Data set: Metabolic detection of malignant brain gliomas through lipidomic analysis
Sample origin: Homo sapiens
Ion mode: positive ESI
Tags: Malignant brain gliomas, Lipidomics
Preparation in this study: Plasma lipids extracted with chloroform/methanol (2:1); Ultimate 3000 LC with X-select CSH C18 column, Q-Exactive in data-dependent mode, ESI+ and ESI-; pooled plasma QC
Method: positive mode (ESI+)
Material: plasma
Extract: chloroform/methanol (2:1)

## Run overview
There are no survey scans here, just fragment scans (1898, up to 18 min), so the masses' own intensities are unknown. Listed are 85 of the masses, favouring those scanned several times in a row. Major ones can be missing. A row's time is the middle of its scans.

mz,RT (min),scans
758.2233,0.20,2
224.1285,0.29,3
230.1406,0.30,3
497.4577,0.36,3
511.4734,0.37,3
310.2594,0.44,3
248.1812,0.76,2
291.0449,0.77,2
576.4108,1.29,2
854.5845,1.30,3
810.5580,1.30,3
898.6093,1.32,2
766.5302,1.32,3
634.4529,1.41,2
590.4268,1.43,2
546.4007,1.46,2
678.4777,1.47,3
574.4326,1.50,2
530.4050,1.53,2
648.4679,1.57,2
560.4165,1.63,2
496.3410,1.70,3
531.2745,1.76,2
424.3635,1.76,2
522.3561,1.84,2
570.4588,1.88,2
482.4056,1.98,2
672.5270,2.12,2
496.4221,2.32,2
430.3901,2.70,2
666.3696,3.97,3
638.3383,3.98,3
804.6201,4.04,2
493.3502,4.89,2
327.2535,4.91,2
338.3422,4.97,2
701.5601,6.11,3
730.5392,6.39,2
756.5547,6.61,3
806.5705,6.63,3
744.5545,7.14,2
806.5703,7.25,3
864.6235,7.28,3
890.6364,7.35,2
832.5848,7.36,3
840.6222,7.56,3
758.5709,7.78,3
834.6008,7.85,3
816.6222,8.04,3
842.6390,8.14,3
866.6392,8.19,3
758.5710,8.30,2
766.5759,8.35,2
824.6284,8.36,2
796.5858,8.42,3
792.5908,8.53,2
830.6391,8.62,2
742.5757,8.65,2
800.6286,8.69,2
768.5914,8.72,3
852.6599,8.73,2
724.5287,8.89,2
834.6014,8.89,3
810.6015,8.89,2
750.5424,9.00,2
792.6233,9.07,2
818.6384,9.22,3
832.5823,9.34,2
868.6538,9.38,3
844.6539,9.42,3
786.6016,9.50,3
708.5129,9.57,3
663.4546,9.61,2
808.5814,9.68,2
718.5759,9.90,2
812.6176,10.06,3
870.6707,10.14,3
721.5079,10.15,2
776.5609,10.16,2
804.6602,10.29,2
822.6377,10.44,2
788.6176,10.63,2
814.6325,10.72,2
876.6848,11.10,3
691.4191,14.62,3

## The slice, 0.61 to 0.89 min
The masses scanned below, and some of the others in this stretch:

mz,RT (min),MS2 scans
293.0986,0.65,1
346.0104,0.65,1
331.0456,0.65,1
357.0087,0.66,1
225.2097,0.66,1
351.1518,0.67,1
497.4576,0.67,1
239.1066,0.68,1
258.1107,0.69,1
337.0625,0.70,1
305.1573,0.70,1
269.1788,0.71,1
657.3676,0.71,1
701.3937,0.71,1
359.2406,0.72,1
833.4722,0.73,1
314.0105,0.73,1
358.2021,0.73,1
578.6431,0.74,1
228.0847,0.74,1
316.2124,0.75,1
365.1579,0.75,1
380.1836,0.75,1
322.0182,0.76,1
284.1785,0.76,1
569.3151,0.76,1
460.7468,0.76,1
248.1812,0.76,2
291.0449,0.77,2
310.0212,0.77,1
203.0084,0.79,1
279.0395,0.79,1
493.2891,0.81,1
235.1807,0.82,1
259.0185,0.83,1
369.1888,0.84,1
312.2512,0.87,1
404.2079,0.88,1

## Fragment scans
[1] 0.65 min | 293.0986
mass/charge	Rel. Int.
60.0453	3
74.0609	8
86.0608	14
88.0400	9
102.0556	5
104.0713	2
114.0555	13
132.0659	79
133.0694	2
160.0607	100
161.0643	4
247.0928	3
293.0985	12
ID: Neutral formula C10H16N2O8 ([M+H]+); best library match EDTA, SMILES O=C(O)CN(CCN(CC(=O)O)CC(=O)O)CC(=O)O. Regioisomers cannot be ruled out by MS2.
Peak assignments:
- 293.0985: precursor
- 247.0928: C9H15N2O6+ loss of CH2O2
- 160.0607: C6H10NO4+ (*CCN(CC(=O)O)CC(=O)O)
- 132.0659: C5H10NO3+
- 114.0555: C5H8NO2+
- 104.0713: C4H10NO2+
- 102.0556: C4H8NO2+
- 88.0400: C3H6NO2+
- 86.0608: C4H8NO+
- 74.0609: C3H8NO+
- 60.0453: C2H6NO+

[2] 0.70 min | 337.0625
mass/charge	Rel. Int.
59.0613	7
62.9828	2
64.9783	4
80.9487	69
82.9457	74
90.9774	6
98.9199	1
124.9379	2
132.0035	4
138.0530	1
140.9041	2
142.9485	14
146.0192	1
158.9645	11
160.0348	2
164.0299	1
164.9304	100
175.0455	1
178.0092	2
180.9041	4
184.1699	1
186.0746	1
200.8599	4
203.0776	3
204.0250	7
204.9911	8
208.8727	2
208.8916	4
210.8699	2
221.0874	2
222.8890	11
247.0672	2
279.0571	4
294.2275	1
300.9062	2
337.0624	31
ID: Elutes with scan 1, and together they fit one molecule, C10H16N2O8, as [M+H]+ there and [M+2Na-H]+ here. Without that clue: Likely inorganic or metal-containing ion. (p = 0.80)

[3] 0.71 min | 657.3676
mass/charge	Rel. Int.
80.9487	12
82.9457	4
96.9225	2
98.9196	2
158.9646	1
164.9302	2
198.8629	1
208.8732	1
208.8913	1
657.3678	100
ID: Ion formula C28H58NaO15+; adduct and structure open. This ion alone may not settle the call.

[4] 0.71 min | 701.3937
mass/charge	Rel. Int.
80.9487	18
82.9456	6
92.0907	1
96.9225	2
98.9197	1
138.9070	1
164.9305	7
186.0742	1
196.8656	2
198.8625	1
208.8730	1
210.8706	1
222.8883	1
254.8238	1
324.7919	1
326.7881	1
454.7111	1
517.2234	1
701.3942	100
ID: Best ion formula, uncertain: C30H62NaO16+. This ion alone may not settle the call.

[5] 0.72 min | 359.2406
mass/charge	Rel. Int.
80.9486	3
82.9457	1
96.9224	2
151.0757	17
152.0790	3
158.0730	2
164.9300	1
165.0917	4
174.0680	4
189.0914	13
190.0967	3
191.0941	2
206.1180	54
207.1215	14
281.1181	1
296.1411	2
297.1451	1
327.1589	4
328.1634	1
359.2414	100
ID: Ion formula C17H36NaO6+; adduct and structure open. This ion alone may not settle the call.

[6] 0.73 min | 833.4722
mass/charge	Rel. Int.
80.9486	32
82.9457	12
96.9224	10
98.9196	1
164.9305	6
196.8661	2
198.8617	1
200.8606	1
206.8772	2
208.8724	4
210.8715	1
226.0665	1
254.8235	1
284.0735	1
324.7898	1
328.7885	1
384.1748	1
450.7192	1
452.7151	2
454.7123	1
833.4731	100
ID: Best ion formula, uncertain: C36H74NaO19+. This ion alone may not settle the call.

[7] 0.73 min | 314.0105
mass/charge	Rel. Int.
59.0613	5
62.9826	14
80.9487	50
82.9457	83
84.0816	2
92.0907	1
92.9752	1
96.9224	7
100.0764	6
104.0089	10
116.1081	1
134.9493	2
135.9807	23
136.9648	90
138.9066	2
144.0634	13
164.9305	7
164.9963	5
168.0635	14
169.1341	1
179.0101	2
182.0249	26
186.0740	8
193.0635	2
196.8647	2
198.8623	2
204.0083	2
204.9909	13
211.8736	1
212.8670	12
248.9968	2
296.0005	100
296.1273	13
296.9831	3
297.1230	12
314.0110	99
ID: Neutral losses: H2O to 296.0005. By mass alone: 100.0764 C5H10NO+. No formula scored well. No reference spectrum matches.

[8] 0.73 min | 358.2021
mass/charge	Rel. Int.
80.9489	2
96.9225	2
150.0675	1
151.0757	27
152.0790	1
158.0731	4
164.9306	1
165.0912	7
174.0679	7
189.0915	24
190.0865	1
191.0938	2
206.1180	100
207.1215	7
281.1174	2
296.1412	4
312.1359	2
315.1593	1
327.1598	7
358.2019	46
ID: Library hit: Laudanosine; C21H27NO4; [M+H]+; c1(OC)ccc(CC2c3cc(OC)c(OC)cc3CCN2C)cc1OC.
Peak assignments:
- 358.2019: precursor
- 327.1598: C20H23O4+ loss of CH5N
- 206.1180: C12H16NO2+ (*C1c2cc(OC)c(OC)cc2CCN1C)
- 189.0915: C12H13O2+
- 165.0912: C10H13O2+
- 151.0757: C9H11O2+ (*Cc1ccc(OC)c(OC)c1)

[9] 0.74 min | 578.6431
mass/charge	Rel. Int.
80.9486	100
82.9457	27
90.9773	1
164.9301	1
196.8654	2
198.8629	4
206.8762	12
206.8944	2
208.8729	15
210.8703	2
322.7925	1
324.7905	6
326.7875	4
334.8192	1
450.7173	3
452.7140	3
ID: Likely inorganic or metal-containing ion. (p = 0.80)

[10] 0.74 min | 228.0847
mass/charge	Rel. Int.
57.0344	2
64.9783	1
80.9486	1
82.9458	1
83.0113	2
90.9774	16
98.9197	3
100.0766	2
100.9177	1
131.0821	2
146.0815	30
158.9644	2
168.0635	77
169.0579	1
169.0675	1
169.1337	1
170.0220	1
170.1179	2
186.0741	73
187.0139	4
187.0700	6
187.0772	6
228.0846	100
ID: Neutral losses: C2H2O to 186.0741, C2H4O2 to 168.0635. By mass alone: 146.0815 C6H12NO3+. Candidate ion formulas, none certain: C8H15NNaO5+ 0.10. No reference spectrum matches.

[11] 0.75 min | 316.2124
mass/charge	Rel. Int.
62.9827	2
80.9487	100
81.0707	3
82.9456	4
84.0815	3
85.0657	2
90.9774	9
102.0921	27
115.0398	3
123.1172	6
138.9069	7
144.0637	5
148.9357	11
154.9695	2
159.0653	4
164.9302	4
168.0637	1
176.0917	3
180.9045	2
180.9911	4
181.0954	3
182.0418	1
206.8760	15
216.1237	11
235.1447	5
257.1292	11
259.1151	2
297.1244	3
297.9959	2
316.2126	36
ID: Best ion formula, uncertain: C16H30NO5+. A better scan would help confirm this. Much of the strong signal is not assigned to this ion.

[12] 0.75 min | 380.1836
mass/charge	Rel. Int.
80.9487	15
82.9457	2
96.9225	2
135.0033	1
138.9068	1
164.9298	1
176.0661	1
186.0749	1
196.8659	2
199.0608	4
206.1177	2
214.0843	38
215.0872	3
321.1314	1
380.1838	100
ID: Appears at about the same time as scan 8, and together they fit one molecule, C21H27NO4, as [M+H]+ there and [M+Na]+ here. Tentatively Laudanosine, COc1ccc(CC2c3cc(OC)c(OC)cc3CCN2C)cc1OC (C21H27NO4, [M+Na]+). (p = 0.67).
Structure candidates for C21H27NO4 [M+Na]+, most likely first:
- Laudanosine, COc1ccc(CC2c3cc(OC)c(OC)cc3CCN2C)cc1OC, p=0.67
- COc1cc2c(cc1OC)C(Cc1cccc(OC)c1OC)N(C)CC2, p=0.05
- not listed, p=0.28
Peak assignments:
- 380.1838: precursor
- 214.0843: C11H13NNaO2+
- 206.1177: C12H16NO2+

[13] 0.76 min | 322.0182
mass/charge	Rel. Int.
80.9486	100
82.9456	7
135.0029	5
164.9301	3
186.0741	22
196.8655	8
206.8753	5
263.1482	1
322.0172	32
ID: Likely inorganic or metal-containing ion. (p = 0.80)

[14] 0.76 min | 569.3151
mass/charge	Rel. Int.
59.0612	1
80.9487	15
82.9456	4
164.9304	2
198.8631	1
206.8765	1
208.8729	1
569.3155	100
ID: Best ion formula, uncertain: C24H50NaO13+. This ion alone may not settle the call.

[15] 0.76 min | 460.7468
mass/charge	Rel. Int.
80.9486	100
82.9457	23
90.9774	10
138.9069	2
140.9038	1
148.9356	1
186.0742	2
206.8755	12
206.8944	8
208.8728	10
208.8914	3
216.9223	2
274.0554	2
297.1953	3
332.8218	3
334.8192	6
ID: Likely inorganic or metal-containing ion. (p = 0.80)

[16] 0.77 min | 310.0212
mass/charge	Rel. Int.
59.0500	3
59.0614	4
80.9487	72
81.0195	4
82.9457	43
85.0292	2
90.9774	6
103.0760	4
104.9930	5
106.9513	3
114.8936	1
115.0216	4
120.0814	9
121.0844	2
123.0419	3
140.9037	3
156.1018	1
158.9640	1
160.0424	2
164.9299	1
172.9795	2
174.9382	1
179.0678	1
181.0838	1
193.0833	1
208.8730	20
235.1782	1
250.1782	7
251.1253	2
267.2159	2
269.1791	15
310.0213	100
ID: By mass alone: 103.0760 C5H11O2+. No formula scored well. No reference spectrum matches.

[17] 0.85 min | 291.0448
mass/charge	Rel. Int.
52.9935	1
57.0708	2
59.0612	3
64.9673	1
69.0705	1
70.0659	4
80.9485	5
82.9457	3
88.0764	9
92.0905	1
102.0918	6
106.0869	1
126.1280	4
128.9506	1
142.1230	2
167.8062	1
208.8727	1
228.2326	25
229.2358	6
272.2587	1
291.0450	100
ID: Likely inorganic or metal-containing ion. A better scan would help confirm this. (p = 0.78)

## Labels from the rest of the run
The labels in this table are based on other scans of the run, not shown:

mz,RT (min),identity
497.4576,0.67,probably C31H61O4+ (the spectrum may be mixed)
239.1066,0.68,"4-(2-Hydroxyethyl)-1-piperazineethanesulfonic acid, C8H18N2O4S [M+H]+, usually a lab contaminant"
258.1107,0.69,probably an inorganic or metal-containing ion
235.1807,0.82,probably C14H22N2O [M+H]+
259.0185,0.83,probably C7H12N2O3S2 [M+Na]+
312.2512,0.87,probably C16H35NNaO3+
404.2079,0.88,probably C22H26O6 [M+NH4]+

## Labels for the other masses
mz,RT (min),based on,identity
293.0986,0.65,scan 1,"putatively EDTA, C10H16N2O8 [M+H]+, usually a lab contaminant"
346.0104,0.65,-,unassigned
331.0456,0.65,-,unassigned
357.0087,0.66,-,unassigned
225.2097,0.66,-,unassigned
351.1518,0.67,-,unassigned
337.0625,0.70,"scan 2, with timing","probably [M+2Na-H]+ of the molecule that gives 293.0986 (putatively EDTA), usually a lab contaminant"
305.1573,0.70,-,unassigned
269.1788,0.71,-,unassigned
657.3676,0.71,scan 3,probably C28H58NaO15+
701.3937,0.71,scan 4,tentatively C30H62NaO16+
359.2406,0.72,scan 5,probably C17H36NaO6+
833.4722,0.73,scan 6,tentatively C36H74NaO19+
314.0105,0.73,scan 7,unassigned
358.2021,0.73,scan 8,"putatively Laudanosine, C21H27NO4 [M+H]+"
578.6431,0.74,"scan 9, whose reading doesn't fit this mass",unassigned
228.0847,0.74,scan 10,unassigned
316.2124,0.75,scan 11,tentatively C16H30NO5+ (the spectrum may be mixed)
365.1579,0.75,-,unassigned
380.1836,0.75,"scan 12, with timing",probably [M+Na]+ of the molecule that gives 358.2021 (putatively Laudanosine)
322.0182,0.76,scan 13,probably an inorganic or metal-containing ion
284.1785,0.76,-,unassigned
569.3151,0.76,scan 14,tentatively C24H50NaO13+
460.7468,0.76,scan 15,probably an inorganic or metal-containing ion
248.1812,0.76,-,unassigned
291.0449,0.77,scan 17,probably an inorganic or metal-containing ion
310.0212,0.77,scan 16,unassigned
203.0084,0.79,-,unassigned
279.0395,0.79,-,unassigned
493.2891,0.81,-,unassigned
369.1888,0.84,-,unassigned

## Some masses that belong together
- At 0.65 min, 2 masses probably come from one molecule, putatively EDTA (C10H16N2O8), usually a lab contaminant: 293.0986 [M+H]+ and 337.0625 [M+2Na-H]+.
- At 0.73 min, 2 masses probably come from one molecule, putatively Laudanosine (C21H27NO4): 358.2021 [M+H]+ and 380.1836 [M+Na]+.